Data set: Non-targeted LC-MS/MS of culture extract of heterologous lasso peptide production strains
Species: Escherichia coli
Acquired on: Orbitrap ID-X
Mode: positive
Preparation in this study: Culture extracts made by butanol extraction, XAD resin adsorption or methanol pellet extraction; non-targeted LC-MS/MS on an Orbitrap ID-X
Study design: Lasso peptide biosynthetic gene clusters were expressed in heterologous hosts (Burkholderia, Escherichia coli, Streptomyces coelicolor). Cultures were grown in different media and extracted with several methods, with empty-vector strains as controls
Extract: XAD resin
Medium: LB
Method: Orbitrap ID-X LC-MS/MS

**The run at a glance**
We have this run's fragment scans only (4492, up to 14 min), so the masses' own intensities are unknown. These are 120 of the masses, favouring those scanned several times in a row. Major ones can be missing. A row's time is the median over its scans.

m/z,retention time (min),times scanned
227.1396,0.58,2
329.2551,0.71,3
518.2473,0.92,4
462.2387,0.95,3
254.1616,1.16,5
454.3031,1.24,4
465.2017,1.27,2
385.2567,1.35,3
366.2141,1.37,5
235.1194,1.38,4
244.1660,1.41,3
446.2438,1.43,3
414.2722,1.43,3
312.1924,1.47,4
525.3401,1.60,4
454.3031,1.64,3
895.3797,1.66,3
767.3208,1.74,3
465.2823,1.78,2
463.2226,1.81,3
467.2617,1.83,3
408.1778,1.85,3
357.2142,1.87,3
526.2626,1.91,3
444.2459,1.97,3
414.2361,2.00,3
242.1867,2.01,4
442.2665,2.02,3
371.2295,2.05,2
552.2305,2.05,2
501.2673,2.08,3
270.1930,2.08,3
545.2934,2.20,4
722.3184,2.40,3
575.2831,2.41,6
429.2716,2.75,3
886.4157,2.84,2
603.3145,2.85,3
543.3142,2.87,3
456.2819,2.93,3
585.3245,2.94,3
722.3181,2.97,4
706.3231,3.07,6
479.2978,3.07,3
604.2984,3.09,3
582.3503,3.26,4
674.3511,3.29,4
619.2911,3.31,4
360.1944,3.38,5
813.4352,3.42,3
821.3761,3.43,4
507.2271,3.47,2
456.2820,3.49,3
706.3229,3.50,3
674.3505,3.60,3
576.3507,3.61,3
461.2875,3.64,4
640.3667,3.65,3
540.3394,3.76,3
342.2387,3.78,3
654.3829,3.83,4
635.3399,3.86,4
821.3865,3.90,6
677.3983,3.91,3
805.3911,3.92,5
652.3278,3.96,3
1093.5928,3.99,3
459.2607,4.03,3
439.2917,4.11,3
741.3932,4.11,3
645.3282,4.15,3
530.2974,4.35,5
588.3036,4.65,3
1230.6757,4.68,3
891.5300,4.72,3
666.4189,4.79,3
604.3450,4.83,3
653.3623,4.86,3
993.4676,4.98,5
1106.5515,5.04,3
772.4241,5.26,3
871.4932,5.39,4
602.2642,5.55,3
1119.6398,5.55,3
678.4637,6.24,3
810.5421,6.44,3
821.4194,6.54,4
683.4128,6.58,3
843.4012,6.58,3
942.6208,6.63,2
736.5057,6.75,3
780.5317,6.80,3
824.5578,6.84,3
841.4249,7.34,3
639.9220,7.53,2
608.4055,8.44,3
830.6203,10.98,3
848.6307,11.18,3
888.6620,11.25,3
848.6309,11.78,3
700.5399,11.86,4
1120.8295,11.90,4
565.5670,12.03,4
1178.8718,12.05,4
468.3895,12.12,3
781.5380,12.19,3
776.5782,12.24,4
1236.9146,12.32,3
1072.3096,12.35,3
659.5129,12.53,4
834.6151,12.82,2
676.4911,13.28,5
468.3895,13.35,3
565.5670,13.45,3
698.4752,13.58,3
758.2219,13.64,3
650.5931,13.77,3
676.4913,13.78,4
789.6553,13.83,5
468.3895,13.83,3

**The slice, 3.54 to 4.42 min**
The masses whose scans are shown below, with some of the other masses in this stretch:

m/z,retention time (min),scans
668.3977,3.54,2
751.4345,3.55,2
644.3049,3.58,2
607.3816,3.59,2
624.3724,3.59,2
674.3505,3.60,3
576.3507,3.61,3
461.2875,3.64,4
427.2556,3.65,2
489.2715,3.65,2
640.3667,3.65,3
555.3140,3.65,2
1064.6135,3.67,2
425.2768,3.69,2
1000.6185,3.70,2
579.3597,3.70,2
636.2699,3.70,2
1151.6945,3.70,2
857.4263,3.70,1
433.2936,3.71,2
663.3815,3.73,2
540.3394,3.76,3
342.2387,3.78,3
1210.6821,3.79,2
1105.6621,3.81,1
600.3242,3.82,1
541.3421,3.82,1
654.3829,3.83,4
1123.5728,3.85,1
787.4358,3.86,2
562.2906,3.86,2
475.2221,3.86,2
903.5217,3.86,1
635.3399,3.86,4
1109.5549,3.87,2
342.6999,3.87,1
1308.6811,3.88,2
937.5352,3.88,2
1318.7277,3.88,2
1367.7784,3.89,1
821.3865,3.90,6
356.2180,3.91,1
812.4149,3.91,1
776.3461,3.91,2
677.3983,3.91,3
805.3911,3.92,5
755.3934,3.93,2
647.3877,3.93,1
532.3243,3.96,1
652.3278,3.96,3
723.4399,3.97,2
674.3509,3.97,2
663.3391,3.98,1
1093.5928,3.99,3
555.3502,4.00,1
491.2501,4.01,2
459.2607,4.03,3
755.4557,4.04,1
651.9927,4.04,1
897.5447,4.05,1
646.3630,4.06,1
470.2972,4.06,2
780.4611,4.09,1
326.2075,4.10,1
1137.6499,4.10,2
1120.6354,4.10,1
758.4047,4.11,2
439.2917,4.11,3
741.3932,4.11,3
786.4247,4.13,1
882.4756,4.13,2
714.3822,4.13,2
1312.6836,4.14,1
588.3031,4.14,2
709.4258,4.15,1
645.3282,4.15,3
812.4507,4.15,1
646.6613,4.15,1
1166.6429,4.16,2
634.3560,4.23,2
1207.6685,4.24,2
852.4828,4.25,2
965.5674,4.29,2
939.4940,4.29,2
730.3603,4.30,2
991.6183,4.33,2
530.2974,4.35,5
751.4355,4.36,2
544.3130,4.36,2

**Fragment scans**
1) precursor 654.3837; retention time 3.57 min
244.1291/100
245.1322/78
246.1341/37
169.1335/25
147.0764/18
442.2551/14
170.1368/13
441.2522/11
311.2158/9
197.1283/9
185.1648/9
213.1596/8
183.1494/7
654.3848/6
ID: Best ion formula, uncertain: C30H52N7O9+. A better scan would help confirm this.
Peak formulas, by exact mass:
- 654.3848 precursor
- 442.2551 C21H36N3O7+
- 245.1322 C19H17+
- 244.1291 C10H18N3O4+
- 213.1596 C11H21N2O2+
- 197.1283 C10H17N2O2+
- 185.1648 C10H21N2O+
- 183.1494 C10H19N2O+
- 169.1335 C9H17N2O+
- 147.0764 C5H11N2O3+

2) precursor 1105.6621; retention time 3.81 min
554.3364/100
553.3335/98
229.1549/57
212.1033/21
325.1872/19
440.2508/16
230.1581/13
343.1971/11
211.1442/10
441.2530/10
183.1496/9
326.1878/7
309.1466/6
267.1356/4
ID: Ion formula C52H89N12O14+; adduct and structure open. This ion alone may not settle the call. Some main peaks are unassigned, so the spectrum may be mixed.

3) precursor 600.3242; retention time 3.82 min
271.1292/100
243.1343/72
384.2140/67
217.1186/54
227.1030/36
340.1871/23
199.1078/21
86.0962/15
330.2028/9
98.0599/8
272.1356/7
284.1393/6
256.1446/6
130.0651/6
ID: Likely formula C27H45N5O10 ([M+H]+, ion C27H46N5O10+).
Peak formulas, by exact mass:
- 340.1871 C16H26N3O5+
- 330.2028 C15H28N3O5+
- 284.1393 C16H18N3O2+
- 272.1356 C10H18N5O4+
- 271.1292 C12H19N2O5+
- 256.1446 C15H18N3O+
- 243.1343 C11H19N2O4+
- 227.1030 C10H15N2O4+
- 217.1186 C9H17N2O4+
- 199.1078 C9H15N2O3+
- 130.0651 C9H8N+
- 98.0599 C5H8NO+
- 86.0962 C5H12N+

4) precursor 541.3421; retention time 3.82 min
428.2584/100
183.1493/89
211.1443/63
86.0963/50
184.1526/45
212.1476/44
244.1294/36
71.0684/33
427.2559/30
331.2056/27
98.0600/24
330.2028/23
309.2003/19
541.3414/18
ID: Likely formula C26H45N5O7 ([M+H]+, ion C26H46N5O7+). The selected precursor is its M+1 isotope peak.

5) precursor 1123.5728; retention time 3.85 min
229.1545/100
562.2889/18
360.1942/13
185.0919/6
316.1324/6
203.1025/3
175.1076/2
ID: Best ion formula, uncertain: C48H87N10O16S2+.
Peak formulas, by exact mass:
- 229.1545 C11H21N2O3+

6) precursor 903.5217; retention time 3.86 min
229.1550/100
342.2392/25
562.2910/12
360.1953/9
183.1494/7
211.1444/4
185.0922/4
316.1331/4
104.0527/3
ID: Best ion formula, uncertain: C42H72N8NaO12+. This ion alone may not settle the call.
Peak formulas, by exact mass:
- 229.1550 C11H21N2O3+
- 211.1444 C11H19N2O2+
- 183.1494 C10H19N2O+

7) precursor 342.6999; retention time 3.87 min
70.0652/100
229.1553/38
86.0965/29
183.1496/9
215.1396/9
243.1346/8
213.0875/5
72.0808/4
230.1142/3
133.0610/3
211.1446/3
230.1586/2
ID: Small ions: 86.0965 C5H12N+, 70.0652 C4H8N+. Commonly read as 86.0965 (leucine or isoleucine immonium), 70.0652 (proline immonium), though other structures fit. Formula: undetermined. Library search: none.

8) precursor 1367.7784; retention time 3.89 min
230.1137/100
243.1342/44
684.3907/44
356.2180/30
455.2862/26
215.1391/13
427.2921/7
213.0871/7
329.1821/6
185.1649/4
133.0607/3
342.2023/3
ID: Likely formula C31H53N7O10 ([2M+H]+, ion C62H107N14O20+). Likely class: Carboxylic acids and derivatives. This ion alone may not settle the call.
Peak formulas, by exact mass:
- 243.1342 C11H19N2O4+
- 230.1137 C9H16N3O4+
- 215.1391 C10H19N2O3+
- 213.0871 C9H13N2O4+

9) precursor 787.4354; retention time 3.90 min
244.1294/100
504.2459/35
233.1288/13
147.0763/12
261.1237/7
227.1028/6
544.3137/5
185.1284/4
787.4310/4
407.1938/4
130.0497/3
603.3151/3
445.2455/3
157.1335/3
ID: Likely formula C38H58N8O10 ([M+H]+, ion C38H59N8O10+).
Peak formulas, by exact mass:
- 787.4310 precursor
- 504.2459 C24H34N5O7+
- 261.1237 C14H17N2O3+
- 244.1294 C10H18N3O4+
- 233.1288 C13H17N2O2+
- 227.1028 C10H15N2O4+
- 185.1284 C9H17N2O2+
- 147.0763 C5H11N2O3+

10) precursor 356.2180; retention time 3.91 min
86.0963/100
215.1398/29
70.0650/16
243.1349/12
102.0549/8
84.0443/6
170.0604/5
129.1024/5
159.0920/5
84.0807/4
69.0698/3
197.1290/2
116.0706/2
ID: Best ion formula, uncertain: C17H30N3O5+. This ion alone may not settle the call.
Peak formulas, by exact mass:
- 243.1349 C11H19N2O4+
- 215.1398 C10H19N2O3+
- 170.0604 C11H8NO+
- 159.0920 C10H11N2+
- 129.1024 C6H13N2O+
- 102.0549 C4H8NO2+
- 86.0963 C5H12N+
- 84.0443 C4H6NO+
- 70.0650 C4H8N+

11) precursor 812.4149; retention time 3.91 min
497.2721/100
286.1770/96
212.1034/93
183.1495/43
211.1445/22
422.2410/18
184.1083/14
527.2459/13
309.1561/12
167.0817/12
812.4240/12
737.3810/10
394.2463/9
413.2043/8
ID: Likely formula C35H57N9O13 ([M+H]+, ion C35H58N9O13+).
Peak formulas, by exact mass:
- 812.4240 precursor
- 737.3810 C33H53N8O11+
- 212.1034 C9H14N3O3+
- 211.1445 C11H19N2O2+
- 184.1083 C8H14N3O2+
- 183.1495 C10H19N2O+
- 167.0817 C8H11N2O2+

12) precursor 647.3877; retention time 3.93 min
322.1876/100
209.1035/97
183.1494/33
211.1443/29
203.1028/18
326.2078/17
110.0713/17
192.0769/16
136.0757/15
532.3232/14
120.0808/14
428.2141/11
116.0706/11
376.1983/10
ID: Likely formula C31H50N8O7 ([M+H]+, ion C31H51N8O7+).
Peak formulas, by exact mass:
- 532.3232 C26H42N7O5+
- 428.2141 C18H30N5O7+
- 376.1983 C18H26N5O4+
- 322.1876 C15H24N5O3+
- 211.1443 C11H19N2O2+
- 209.1035 C9H13N4O2+
- 203.1028 C8H15N2O4+
- 192.0769 C9H10N3O2+
- 183.1494 C10H19N2O+
- 136.0757 C8H10NO+
- 120.0808 C8H10N+
- 116.0706 C5H10NO2+
- 110.0713 C5H8N3+

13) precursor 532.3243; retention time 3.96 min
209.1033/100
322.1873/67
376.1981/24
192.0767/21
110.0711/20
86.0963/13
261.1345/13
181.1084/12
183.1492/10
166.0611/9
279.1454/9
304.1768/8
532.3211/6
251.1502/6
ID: Best ion formula, uncertain: C26H42N7O5+.
Peak formulas, by exact mass:
- 532.3211 precursor
- 376.1981 C18H26N5O4+
- 322.1873 C15H24N5O3+
- 304.1768 C15H22N5O2+
- 279.1454 C13H19N4O3+
- 261.1345 C13H17N4O2+
- 251.1502 C12H19N4O2+
- 209.1033 C9H13N4O2+
- 192.0767 C9H10N3O2+
- 183.1492 C10H19N2O+
- 181.1084 C8H13N4O+
- 166.0611 C7H8N3O2+
- 110.0711 C5H8N3+
- 86.0963 C5H12N+

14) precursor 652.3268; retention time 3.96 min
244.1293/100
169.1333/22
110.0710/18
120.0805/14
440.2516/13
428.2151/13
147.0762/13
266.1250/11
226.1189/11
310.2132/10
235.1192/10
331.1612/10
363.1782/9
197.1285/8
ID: Small ions: 169.1333 C9H17N2O+, 147.0762 C5H11N2O3+, 120.0805 C8H10N+, 110.0710 C5H8N3+. Commonly read as 110.0710 (histidine immonium), though other structures fit. Formula: undetermined. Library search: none.

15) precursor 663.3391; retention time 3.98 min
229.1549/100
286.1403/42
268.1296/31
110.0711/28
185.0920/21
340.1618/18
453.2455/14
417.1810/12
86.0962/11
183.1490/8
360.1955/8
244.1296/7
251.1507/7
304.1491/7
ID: Small ions: 110.0711 C5H8N3+, 86.0962 C5H12N+. Commonly read as 110.0711 (histidine immonium), though other structures fit. Formula: undetermined. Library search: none.

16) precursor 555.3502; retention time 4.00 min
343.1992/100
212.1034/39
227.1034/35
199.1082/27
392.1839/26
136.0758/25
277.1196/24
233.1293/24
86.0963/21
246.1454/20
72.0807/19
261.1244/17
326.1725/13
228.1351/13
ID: Small ions: 136.0758 C8H10NO+, 86.0963 C5H12N+, 72.0807 C4H10N+. Commonly read as 136.0758 (tyrosine immonium), 86.0963 (leucine or isoleucine immonium), though other structures fit. Formula: undetermined. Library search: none.

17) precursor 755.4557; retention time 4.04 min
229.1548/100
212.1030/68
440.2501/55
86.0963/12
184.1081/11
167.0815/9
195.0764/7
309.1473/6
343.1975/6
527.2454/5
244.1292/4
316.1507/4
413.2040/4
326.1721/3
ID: Small ions: 167.0815 C8H11N2O2+, 86.0963 C5H12N+. Formula: undetermined. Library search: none.

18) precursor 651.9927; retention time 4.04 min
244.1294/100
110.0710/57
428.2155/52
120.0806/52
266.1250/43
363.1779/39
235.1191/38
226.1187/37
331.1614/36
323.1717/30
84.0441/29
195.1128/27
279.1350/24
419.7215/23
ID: Small ions: 120.0806 C8H10N+, 110.0710 C5H8N3+, 84.0441 C4H6NO+. Commonly read as 120.0806 (phenylalanine immonium), 110.0710 (histidine immonium), 84.0441 (glutamate or glutamine fragment), though other structures fit. Formula: undetermined. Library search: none.

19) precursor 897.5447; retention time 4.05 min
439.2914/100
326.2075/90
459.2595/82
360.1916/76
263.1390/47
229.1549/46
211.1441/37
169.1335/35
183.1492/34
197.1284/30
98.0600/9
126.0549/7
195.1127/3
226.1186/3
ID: Small ions: 169.1335 C9H17N2O+, 126.0549 C6H8NO2+, 98.0600 C5H8NO+. Formula: undetermined. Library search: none.

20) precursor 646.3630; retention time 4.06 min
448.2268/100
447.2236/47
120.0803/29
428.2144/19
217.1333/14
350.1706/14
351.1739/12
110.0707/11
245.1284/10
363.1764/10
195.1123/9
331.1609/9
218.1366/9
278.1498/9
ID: Likely formula C32H48N6O8 ([M+H]+, ion C32H49N6O8+). The selected precursor is its M+1 isotope peak.

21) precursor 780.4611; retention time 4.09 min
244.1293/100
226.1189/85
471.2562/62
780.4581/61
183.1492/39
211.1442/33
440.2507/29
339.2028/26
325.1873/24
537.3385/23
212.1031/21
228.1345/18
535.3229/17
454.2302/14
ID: Best ion formula, uncertain: C36H62N9O10+. This ion alone may not settle the call.
Peak formulas, by exact mass:
- 780.4581 precursor
- 471.2562 C20H35N6O7+
- 454.2302 C20H32N5O7+
- 244.1293 C10H18N3O4+
- 228.1345 C10H18N3O3+
- 226.1189 C10H16N3O3+
- 212.1031 C9H14N3O3+
- 211.1442 C11H19N2O2+
- 183.1492 C10H19N2O+

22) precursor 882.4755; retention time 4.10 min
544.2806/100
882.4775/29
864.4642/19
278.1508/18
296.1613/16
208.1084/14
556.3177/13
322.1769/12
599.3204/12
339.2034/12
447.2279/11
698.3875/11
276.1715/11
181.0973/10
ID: Losses from the precursor: H2O to 864.4642. Formula: undetermined. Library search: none.

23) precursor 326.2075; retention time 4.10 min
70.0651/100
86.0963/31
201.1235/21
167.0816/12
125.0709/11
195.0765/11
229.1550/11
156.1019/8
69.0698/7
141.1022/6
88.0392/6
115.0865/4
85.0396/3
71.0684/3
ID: Likely formula C16H27N3O4 ([M+H]+, ion C16H28N3O4+).
Candidates for C16H27N3O4 [M+H]+, with the chance of each:
- Ile-Pro-Pro, CCC(C)C(N)C(=O)N1CCCC1C(=O)N1CCCC1C(=O)O, p=32%
- Pro-Pro-Ile, CCC(C)C(NC(=O)C1CCCN1C(=O)C1CCCN1)C(=O)O, p=11%
- Leu-Pro-Pro, CC(C)CC(N)C(=O)N1CCCC1C(=O)N1CCCC1C(=O)O, p=7%
- none of these, p=50%
Peak formulas, by exact mass:
- 229.1550 C11H21N2O3+
- 201.1235 C9H17N2O3+
- 195.0765 C9H11N2O3+
- 167.0816 C8H11N2O2+
- 156.1019 C8H14NO2+
- 141.1022 C7H13N2O+
- 125.0709 C6H9N2O+
- 88.0392 C3H6NO2+
- 86.0963 C5H12N+
- 70.0651 C4H8N+
- 69.0698 C5H9+

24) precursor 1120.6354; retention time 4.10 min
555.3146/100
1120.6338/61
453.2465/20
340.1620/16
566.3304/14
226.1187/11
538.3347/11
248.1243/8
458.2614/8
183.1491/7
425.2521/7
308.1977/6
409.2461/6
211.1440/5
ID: Best ion formula, uncertain: C51H86N13O15+. This ion alone may not settle the call. Some main peaks are unassigned, so the spectrum may be mixed.

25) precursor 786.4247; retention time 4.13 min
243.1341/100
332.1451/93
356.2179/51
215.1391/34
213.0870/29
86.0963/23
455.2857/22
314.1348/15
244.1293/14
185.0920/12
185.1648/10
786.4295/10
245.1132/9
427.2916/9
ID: Best ion formula, uncertain: C35H60N7O13+.
Candidates for C35H59N7O13 [M+H]+, with the chance of each:
- CCC(C)C(NC(=O)C(C)NC(=O)C1CC(O)CN1C(=O)C(CC(=O)O)NC(=O)C(CC(C)C)NC(=O)C(CCC(=O)O)NC(=O)C(N)CC(C)C)C(=O)O (in silico), p=10%
- none of these, p=90%
Peak formulas, by exact mass:
- 786.4295 precursor
- 245.1132 C10H17N2O5+
- 244.1293 C10H18N3O4+
- 243.1341 C11H19N2O4+
- 215.1391 C10H19N2O3+
- 213.0870 C9H13N2O4+
- 185.1648 C10H21N2O+
- 185.0920 C8H13N2O3+
- 86.0963 C5H12N+

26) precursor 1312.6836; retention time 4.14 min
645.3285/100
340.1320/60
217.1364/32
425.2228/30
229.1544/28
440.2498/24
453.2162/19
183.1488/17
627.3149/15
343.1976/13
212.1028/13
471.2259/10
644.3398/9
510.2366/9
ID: Best ion formula, uncertain: C67H98N11O12S2+.
Peak formulas, by exact mass:
- 229.1544 C11H21N2O3+
- 217.1364 C10H21N2OS+
- 183.1488 C10H19N2O+

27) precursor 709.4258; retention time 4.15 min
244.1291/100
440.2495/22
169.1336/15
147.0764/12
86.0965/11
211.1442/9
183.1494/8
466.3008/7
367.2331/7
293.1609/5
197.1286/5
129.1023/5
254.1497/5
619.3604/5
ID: Likely formula C33H56N8O9 ([M+H]+, ion C33H57N8O9+).
Peak formulas, by exact mass:
- 440.2495 C20H34N5O6+
- 293.1609 C14H21N4O3+
- 254.1497 C12H20N3O3+
- 244.1291 C10H18N3O4+
- 211.1442 C11H19N2O2+
- 197.1286 C10H17N2O2+
- 183.1494 C10H19N2O+
- 169.1336 C9H17N2O+
- 147.0764 C5H11N2O3+
- 129.1023 C6H13N2O+
- 86.0965 C5H12N+

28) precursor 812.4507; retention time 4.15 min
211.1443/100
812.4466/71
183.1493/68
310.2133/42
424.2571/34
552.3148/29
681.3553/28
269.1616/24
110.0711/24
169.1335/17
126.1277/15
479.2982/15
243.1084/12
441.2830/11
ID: Best ion formula, uncertain: C36H62N9O12+. A better scan would help confirm this.
Peak formulas, by exact mass:
- 812.4466 precursor
- 681.3553 C30H49N8O10+
- 310.2133 C16H28N3O3+
- 269.1616 C12H21N4O3+
- 211.1443 C11H19N2O2+
- 183.1493 C10H19N2O+
- 169.1335 C9H17N2O+
- 126.1277 C8H16N+
- 110.0711 C5H8N3+

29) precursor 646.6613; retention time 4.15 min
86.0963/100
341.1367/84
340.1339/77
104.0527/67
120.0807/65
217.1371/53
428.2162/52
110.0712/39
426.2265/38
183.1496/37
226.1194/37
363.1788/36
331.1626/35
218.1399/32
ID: Small ions: 120.0807 C8H10N+, 110.0712 C5H8N3+, 86.0963 C5H12N+. Commonly read as 120.0807 (phenylalanine immonium), 110.0712 (histidine immonium), 86.0963 (leucine or isoleucine immonium), though other structures fit. Formula: undetermined. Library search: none.

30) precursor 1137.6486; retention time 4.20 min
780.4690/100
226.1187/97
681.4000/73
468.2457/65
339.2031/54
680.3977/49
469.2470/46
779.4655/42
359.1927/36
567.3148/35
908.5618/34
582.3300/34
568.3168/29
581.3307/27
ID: Likely formula C26H44N6O8 ([2M+H]+, ion C52H89N12O16+). This ion alone may not settle the call.
Peak formulas, by exact mass:
- 226.1187 C10H16N3O3+

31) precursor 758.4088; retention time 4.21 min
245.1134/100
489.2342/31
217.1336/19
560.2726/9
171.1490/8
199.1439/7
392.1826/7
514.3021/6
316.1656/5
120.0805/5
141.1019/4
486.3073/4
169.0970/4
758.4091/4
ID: Likely formula C37H55N7O10 ([M+H]+, ion C37H56N7O10+).
Candidates for C37H55N7O10 [M+H]+, with the chance of each:
- CC(NC(=O)C(NC(=O)C(N)C(C)C)C(C)C)C(=O)N1CCCC1C(=O)NC(Cc1ccccc1)C(=O)N1CCCC1C(=O)NC(CCC(=O)O)C(=O)O (in silico), p=12%
- none of these, p=88%
Peak formulas, by exact mass:
- 758.4091 precursor
- 560.2726 C27H38N5O8+
- 489.2342 C24H33N4O7+
- 316.1656 C17H22N3O3+
- 245.1134 C10H17N2O5+
- 217.1336 C13H17N2O+
- 199.1439 C10H19N2O2+
- 171.1490 C9H19N2O+
- 169.0970 C8H13N2O2+
- 141.1019 C7H13N2O+
- 120.0805 C8H10N+

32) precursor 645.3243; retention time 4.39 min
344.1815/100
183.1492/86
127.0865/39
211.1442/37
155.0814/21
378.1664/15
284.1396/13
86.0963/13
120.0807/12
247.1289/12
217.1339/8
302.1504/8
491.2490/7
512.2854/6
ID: Likely formula C31H44N6O9 ([M+H]+, ion C31H45N6O9+).
Peak formulas, by exact mass:
- 491.2490 C24H35N4O7+
- 378.1664 C18H24N3O6+
- 344.1815 C15H26N3O6+
- 302.1504 C16H20N3O3+
- 284.1396 C16H18N3O2+
- 247.1289 C10H19N2O5+
- 217.1339 C13H17N2O+
- 211.1442 C11H19N2O2+
- 183.1492 C10H19N2O+
- 155.0814 C7H11N2O2+
- 127.0865 C6H11N2O+
- 120.0807 C8H10N+
- 86.0963 C5H12N+

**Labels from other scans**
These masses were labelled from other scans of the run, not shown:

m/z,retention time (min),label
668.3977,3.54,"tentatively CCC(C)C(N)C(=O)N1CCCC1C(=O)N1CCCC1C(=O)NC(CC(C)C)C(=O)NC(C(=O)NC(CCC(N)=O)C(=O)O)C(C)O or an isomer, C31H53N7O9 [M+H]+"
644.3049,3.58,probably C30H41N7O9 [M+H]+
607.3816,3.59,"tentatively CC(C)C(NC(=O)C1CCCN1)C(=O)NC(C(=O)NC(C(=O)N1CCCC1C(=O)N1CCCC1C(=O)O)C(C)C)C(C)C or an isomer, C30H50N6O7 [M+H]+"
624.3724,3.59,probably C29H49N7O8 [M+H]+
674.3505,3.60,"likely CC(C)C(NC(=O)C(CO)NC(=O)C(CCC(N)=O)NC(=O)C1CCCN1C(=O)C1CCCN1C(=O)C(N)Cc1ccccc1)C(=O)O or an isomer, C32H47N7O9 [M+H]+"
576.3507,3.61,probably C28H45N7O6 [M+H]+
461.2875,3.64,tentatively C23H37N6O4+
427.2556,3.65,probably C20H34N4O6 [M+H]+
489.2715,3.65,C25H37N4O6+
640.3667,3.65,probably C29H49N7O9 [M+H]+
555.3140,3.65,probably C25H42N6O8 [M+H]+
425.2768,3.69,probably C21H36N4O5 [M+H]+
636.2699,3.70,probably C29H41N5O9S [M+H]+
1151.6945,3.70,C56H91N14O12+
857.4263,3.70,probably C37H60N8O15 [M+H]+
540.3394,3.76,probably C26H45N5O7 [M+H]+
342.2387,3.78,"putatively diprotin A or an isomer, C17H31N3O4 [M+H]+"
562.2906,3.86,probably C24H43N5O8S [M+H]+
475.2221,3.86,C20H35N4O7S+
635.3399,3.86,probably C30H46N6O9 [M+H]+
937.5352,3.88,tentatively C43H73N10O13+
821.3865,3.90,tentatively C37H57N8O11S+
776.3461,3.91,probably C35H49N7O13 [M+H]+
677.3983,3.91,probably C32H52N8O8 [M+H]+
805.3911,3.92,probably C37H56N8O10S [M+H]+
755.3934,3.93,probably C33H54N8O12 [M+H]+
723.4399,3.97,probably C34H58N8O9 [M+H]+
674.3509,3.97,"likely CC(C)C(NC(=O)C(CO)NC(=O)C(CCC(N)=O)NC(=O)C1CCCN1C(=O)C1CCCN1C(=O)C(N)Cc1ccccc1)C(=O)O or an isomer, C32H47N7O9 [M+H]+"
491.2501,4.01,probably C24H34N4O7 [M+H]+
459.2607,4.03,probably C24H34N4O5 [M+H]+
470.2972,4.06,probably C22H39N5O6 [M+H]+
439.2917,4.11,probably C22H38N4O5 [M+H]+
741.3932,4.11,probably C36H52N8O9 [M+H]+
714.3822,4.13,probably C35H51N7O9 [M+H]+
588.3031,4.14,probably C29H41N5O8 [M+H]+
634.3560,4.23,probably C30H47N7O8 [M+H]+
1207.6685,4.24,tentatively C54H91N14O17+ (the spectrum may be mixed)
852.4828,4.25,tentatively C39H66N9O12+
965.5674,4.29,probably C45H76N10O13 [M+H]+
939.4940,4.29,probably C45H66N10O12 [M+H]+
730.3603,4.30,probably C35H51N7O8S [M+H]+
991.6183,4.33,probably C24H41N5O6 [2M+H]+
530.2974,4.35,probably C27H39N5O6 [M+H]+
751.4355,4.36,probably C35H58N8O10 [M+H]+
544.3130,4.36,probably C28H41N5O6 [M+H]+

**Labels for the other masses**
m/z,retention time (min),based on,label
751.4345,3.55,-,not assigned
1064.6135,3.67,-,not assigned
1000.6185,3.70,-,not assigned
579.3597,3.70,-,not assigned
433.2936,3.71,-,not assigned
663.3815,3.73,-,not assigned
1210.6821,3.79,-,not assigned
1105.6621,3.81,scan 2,probably C52H89N12O14+ (the spectrum may be mixed)
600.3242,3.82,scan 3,probably C27H45N5O10 [M+H]+
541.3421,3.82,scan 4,perhaps an isotope peak of C26H46N5O7+
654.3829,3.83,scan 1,tentatively C30H52N7O9+
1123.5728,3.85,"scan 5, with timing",probably [2M+H]+ of the molecule that gives 562.2906 (C24H43N5O8S)
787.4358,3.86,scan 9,probably C38H58N8O10 [M+H]+
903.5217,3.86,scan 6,tentatively C42H72N8NaO12+
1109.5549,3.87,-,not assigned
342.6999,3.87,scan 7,not assigned
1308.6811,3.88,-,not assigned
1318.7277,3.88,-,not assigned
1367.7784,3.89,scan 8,probably C31H53N7O10 [2M+H]+
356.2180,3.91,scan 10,tentatively C17H30N3O5+
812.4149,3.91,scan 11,probably C35H57N9O13 [M+H]+
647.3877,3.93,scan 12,probably C31H50N8O7 [M+H]+
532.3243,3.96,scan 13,tentatively C26H42N7O5+
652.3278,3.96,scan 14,not assigned
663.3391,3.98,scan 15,not assigned
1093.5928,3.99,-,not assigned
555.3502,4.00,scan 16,not assigned
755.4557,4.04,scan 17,not assigned
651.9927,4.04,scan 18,not assigned
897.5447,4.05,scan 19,not assigned
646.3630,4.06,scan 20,perhaps an isotope peak of C32H49N6O8+
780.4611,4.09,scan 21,tentatively C36H62N9O10+
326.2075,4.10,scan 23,probably C16H27N3O4 [M+H]+
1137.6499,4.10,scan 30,probably C26H44N6O8 [2M+H]+
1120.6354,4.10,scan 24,tentatively C51H86N13O15+ (the spectrum may be mixed)
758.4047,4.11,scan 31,probably C37H55N7O10 [M+H]+
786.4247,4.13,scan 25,tentatively C35H60N7O13+
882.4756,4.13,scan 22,not assigned
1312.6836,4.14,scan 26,tentatively C67H98N11O12S2+
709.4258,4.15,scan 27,probably C33H56N8O9 [M+H]+
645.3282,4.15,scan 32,probably C31H44N6O9 [M+H]+
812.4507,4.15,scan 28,tentatively C36H62N9O12+
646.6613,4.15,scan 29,not assigned
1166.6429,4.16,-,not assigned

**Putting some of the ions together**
- At 3.86 min, 2 masses probably come from one molecule, C24H43N5O8S: 562.2906 [M+H]+ and 1123.5728 [2M+H]+.